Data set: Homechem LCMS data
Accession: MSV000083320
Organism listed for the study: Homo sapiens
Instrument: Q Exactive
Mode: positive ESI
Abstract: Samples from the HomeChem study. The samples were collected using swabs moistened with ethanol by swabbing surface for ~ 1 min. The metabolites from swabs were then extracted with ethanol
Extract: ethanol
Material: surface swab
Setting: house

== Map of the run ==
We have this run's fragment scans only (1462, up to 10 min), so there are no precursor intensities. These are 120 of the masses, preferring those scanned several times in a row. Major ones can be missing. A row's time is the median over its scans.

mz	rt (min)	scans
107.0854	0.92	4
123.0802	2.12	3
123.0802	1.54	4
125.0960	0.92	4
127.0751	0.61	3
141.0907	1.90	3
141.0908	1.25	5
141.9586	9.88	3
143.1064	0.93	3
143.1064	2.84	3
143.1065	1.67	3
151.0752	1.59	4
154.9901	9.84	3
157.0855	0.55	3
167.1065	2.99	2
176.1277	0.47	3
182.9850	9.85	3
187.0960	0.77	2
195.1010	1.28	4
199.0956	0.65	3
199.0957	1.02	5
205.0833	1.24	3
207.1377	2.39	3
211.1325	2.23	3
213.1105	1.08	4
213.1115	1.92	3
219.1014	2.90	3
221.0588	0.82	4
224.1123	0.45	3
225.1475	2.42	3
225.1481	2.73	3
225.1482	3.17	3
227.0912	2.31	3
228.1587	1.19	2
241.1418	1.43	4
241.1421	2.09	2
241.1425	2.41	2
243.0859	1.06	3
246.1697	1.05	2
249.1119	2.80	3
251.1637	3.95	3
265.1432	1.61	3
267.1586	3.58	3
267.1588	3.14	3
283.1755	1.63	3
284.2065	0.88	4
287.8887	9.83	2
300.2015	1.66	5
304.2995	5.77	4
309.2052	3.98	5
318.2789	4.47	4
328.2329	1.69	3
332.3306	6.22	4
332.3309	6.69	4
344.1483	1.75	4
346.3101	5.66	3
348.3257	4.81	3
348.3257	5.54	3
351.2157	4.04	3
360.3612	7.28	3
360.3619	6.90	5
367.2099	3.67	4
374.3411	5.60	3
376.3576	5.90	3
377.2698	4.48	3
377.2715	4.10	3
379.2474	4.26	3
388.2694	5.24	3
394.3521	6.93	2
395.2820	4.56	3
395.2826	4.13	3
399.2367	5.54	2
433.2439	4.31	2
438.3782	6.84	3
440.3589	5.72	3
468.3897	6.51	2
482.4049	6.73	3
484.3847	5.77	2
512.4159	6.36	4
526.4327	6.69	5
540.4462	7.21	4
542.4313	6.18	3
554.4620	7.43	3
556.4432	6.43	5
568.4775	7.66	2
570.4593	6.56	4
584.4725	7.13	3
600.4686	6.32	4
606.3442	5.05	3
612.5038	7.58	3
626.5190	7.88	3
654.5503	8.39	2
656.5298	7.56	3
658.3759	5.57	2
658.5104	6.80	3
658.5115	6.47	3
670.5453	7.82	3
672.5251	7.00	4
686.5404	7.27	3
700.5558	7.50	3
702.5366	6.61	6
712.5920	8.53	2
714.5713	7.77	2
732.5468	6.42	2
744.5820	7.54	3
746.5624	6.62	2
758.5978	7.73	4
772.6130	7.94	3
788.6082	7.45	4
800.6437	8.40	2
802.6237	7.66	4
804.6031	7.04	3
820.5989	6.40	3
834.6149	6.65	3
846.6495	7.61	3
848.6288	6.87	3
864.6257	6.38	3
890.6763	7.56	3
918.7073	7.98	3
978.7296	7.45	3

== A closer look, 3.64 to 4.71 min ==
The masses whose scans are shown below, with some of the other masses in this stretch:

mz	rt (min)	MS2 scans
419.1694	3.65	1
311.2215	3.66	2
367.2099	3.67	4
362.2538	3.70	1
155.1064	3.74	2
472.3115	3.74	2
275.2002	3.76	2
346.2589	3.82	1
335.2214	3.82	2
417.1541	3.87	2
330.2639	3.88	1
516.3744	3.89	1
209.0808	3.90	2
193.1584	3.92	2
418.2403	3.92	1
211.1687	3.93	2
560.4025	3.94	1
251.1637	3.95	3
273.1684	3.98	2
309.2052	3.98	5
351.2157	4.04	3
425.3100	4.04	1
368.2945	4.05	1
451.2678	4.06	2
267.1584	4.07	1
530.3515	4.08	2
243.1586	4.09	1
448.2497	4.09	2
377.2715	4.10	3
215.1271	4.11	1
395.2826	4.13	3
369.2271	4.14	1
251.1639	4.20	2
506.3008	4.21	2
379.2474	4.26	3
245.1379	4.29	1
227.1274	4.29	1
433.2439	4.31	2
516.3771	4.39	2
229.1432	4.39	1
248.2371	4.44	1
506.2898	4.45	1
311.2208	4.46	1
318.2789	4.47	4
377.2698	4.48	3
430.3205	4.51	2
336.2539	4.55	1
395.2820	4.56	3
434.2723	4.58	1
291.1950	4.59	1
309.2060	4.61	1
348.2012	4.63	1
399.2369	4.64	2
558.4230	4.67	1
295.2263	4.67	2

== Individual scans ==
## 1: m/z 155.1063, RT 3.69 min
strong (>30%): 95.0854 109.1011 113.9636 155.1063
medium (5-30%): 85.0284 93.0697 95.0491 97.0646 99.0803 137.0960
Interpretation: Ion C9H15O2+, likely [M+H]+ of C9H14O2; structure open.
Fragment ions: 155.1063 precursor; 137.0960 C9H13O+; 109.1011 C8H13+; 99.0803 C6H11O+; 97.0646 C6H9O+; 95.0854 C7H11+; 95.0491 C6H7O+; 93.0697 C7H9+; 85.0284 C4H5O2+

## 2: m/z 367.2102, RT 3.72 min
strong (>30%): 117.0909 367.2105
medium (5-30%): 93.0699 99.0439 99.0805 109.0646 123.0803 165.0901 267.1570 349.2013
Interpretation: Tentative composition C20H31O6+. A better scan would help confirm this.
Fragment ions: 367.2105 precursor; 349.2013 C20H29O5+; 165.0901 C10H13O2+; 123.0803 C8H11O+; 117.0909 C6H13O2+; 109.0646 C7H9O+; 99.0805 C6H11O+; 99.0439 C5H7O2+; 93.0699 C7H9+

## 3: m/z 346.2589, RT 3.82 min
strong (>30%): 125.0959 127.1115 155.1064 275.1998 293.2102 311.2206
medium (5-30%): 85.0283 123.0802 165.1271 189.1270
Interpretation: Ion C18H36NO5+, likely [M+NH4]+ of C18H32O5; structure open.
Fragment ions: 311.2206 C18H31O4+; 293.2102 C18H29O3+; 275.1998 C18H27O2+; 189.1270 C13H17O+; 165.1271 C11H17O+; 155.1064 C9H15O2+; 127.1115 C8H15O+; 125.0959 C8H13O+; 123.0802 C8H11O+; 85.0283 C4H5O2+

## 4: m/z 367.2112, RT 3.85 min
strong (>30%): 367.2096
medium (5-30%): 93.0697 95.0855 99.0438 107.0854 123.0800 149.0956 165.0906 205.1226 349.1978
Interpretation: Tentative composition C18H32NaO6+.
Fragment ions: 367.2096 precursor; 349.1978 C18H30NaO5+; 165.0906 C10H13O2+; 149.0956 C10H13O+; 123.0800 C8H11O+; 107.0854 C8H11+; 99.0438 C5H7O2+; 95.0855 C7H11+; 93.0697 C7H9+

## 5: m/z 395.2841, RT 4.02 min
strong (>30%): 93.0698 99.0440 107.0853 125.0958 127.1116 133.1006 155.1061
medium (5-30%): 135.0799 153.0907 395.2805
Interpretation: Small ions: 155.1061 C9H15O2+, 135.0799 C9H11O+, 133.1006 C10H13+, 127.1116 C8H15O+, 125.0958 C8H13O+, 107.0853 C8H11+, 99.0440 C5H7O2+, 93.0698 C7H9+.

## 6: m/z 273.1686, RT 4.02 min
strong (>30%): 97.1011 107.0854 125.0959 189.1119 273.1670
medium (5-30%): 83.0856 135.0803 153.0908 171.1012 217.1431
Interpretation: Ion C14H25O5+, likely [M+H]+ of C14H24O5; structure open.
Fragment ions: 273.1670 precursor; 217.1431 C11H21O4+; 189.1119 C9H17O4+; 171.1012 C9H15O3+; 153.0908 C9H13O2+; 135.0803 C9H11O+; 125.0959 C8H13O+; 107.0854 C8H11+; 97.1011 C7H13+; 83.0856 C6H11+

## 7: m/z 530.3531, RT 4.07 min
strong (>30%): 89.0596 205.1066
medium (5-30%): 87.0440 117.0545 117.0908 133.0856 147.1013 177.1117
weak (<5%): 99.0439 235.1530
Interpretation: Ion C24H52NO11+, likely [M+NH4]+ of C24H48O11; structure open.
Fragment ions: 235.1530 C11H23O5+; 205.1066 C9H17O5+; 177.1117 C8H17O4+; 147.1013 C7H15O3+; 133.0856 C6H13O3+; 117.0908 C6H13O2+; 117.0545 C5H9O3+; 99.0439 C5H7O2+; 89.0596 C4H9O2+; 87.0440 C4H7O2+

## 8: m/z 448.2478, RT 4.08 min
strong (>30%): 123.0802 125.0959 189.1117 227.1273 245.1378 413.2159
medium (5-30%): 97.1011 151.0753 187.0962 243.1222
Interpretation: Small ions: 151.0753 C9H11O2+, 125.0959 C8H13O+, 123.0802 C8H11O+, 97.1011 C7H13+.

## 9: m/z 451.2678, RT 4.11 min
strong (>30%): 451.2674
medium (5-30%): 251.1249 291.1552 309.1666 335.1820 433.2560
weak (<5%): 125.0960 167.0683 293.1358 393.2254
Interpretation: Small ions: 125.0960 C8H13O+.

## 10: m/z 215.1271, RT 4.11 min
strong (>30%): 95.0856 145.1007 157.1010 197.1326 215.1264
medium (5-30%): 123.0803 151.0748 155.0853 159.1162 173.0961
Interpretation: Composition C11H19O4+; not identified further. A better scan would help confirm this.

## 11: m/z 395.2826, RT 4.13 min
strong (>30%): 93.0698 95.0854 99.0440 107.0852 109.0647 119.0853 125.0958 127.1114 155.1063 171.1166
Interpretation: Small ions: 171.1166 C13H15+, 155.1063 C9H15O2+, 127.1114 C8H15O+, 125.0958 C8H13O+, 119.0853 C9H11+, 109.0647 C7H9O+, 107.0852 C8H11+, 99.0440 C5H7O2+, 95.0854 C7H11+, 93.0698 C7H9+. Tentative formulas, best first: C20H43O5S+, score 0.09.

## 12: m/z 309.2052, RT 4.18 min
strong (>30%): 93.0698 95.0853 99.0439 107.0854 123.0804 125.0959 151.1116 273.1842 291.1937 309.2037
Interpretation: Precursor loses H2O to 291.1937, 2 H2O to 273.1842. Small ions: 151.1116 C10H15O+, 125.0959 C8H13O+, 123.0804 C8H11O+, 107.0854 C8H11+, 99.0439 C5H7O2+, 95.0853 C7H11+, 93.0698 C7H9+.

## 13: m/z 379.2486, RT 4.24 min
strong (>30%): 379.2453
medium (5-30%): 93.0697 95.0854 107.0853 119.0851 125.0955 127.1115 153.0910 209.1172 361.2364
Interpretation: Ion C22H35O5+, likely [M+H]+ of C22H34O5; structure open.
Fragment ions: 379.2453 precursor; 361.2364 C22H33O4+; 209.1172 C12H17O3+; 153.0910 C9H13O2+; 127.1115 C8H15O+; 125.0955 C8H13O+; 119.0851 C9H11+; 107.0853 C8H11+; 95.0854 C7H11+; 93.0697 C7H9+

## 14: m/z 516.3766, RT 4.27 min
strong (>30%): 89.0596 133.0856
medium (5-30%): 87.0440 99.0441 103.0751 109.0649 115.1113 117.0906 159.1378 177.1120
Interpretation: Tentative composition C28H51N3NaO4+. This ion alone may not settle the call.
Fragment ions: 159.1378 C9H19O2+; 117.0906 C6H13O2+; 115.1113 C7H15O+; 109.0649 C7H9O+; 103.0751 C5H11O2+; 99.0441 C5H7O2+; 87.0440 C4H7O2+

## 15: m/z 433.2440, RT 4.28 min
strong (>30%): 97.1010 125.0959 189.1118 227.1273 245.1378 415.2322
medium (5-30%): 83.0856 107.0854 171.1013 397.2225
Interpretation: Reads as magnesium adduct ion (MgC18H39N3O5S+).

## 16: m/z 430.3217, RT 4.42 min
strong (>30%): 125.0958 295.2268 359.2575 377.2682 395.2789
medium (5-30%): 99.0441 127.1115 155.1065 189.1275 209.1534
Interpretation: Small ions: 155.1065 C9H15O2+, 127.1115 C8H15O+, 125.0958 C8H13O+, 99.0441 C5H7O2+.

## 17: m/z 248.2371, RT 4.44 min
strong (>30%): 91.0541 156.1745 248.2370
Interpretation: Tentatively Benzyl-dimethyl-octylammonium, CCCCCCCC[N+](C)(C)Cc1ccccc1 (C17H30N, [M]+). Likely class: Benzene and substituted derivatives.
Chance of each structure for C17H30N [M]+: Benzyl-dimethyl-octylammonium, CCCCCCCC[N+](C)(C)Cc1ccccc1: 0.64; none of these: 0.36
Fragment ions: 248.2370 precursor; 156.1745 C10H22N+; 91.0541 C7H7+

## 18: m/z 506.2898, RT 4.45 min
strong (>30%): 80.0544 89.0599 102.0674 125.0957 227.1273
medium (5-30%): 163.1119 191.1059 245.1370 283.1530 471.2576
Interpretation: Small ions: 163.1119 C11H15O+, 125.0957 C8H13O+, 89.0599 C4H9O2+. Possible markers: 89.0599 (polyethylene glycol unit).

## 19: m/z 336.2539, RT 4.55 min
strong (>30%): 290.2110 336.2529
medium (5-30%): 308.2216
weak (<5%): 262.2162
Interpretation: Tentative composition C20H34NO3+.
Fragment ions: 336.2529 precursor; 308.2216 C18H30NO3+; 290.2110 C18H28NO2+; 262.2162 C17H28NO+

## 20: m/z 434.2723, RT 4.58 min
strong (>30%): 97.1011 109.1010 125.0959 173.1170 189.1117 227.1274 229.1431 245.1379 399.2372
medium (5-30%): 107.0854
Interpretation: Tentative composition C21H40NO8+. A better scan would help confirm this.
Fragment ions: 399.2372 C21H35O7+; 245.1379 C12H21O5+; 229.1431 C12H21O4+; 227.1274 C12H19O4+; 189.1117 C9H17O4+; 173.1170 C9H17O3+; 125.0959 C8H13O+; 109.1010 C8H13+; 107.0854 C8H11+; 97.1011 C7H13+

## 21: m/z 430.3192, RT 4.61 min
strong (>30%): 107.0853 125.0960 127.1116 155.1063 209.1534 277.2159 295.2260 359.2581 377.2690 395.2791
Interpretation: Small ions: 155.1063 C9H15O2+, 127.1116 C8H15O+, 125.0960 C8H13O+, 107.0853 C8H11+.

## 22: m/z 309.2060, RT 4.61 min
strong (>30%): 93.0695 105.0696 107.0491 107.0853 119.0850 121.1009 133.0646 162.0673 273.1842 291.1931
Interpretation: Composition C18H29O4+; not identified further. A better scan would help confirm this.
Fragment ions: 273.1842 C18H25O2+; 162.0673 C10H10O2+•; 133.0646 C9H9O+; 121.1009 C9H13+; 119.0850 C9H11+; 107.0853 C8H11+; 107.0491 C7H7O+; 105.0696 C8H9+; 93.0695 C7H9+

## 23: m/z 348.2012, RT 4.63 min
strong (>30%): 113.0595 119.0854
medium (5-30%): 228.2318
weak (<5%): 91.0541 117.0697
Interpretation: Tentative composition C16H30NO7+.
Fragment ions: 119.0854 C9H11+; 113.0595 C6H9O2+; 91.0541 C7H7+

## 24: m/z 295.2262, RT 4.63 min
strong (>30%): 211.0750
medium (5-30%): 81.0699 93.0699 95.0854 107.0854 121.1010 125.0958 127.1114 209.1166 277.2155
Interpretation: Ion C18H31O3+, likely [M+H]+ of C18H30O3; structure open.
Fragment ions: 277.2155 C18H29O2+; 209.1166 C12H17O3+; 127.1114 C8H15O+; 125.0958 C8H13O+; 121.1010 C9H13+; 107.0854 C8H11+; 95.0854 C7H11+; 93.0699 C7H9+; 81.0699 C6H9+

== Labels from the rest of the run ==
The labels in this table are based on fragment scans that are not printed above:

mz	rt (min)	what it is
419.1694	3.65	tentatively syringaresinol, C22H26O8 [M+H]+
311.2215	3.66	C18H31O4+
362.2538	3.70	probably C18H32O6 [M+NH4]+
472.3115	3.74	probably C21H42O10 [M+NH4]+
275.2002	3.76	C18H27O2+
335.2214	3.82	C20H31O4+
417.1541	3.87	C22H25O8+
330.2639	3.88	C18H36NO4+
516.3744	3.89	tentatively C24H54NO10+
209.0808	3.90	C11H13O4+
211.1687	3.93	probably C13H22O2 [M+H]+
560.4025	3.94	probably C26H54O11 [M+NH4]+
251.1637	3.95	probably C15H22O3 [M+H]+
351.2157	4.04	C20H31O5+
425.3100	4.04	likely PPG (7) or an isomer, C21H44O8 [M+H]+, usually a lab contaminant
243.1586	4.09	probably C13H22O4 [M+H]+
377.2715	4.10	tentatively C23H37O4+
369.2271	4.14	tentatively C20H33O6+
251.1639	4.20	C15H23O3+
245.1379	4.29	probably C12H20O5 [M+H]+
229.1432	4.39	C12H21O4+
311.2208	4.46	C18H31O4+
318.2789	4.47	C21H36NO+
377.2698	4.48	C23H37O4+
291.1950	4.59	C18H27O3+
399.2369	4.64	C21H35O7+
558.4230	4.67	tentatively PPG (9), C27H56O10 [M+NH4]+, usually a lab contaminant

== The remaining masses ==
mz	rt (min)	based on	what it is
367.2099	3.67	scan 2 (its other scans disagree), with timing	tentatively C20H31O6+, though it may just be [M+Na]+ of the molecule that gives 362.2538 (C18H32O6)
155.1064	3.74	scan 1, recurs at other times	probably C9H14O2 [M+H]+ (perhaps background, or a peak's tail)
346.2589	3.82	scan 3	probably C18H32O5 [M+NH4]+
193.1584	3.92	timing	probably [M+H-H2O]+ of the molecule that gives 211.1687 (C13H22O2)
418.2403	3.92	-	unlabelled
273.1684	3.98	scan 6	probably C14H24O5 [M+H]+
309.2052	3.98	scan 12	unlabelled
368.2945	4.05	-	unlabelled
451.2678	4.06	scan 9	unlabelled
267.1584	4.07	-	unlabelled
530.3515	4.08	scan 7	probably C24H48O11 [M+NH4]+
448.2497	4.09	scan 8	unlabelled
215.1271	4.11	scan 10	probably C11H19O4+
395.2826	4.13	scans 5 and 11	unlabelled
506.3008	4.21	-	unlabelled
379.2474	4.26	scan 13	probably C22H34O5 [M+H]+
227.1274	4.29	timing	probably [M+H-H2O]+ of the molecule that gives 245.1379 (C12H20O5)
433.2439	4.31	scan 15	probably a magnesium adduct ion
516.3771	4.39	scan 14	tentatively C28H51N3NaO4+
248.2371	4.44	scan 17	tentatively Benzyl-dimethyl-octylammonium, C17H30N [M]+, usually a lab contaminant
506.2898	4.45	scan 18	unlabelled
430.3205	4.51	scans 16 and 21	unlabelled
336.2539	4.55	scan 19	tentatively C20H34NO3+
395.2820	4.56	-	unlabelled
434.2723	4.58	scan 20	tentatively C21H40NO8+
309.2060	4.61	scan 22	probably C18H29O4+
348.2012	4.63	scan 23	tentatively C16H30NO7+
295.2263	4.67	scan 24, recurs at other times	probably C18H30O3 [M+H]+ (perhaps background, or a peak's tail)

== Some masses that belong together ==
- At 3.93 min, 2 masses probably come from one molecule, C13H22O2: 211.1687 [M+H]+ and 193.1584 [M+H-H2O]+.
- At 4.29 min, 2 masses probably come from one molecule, C12H20O5: 245.1379 [M+H]+ and 227.1274 [M+H-H2O]+.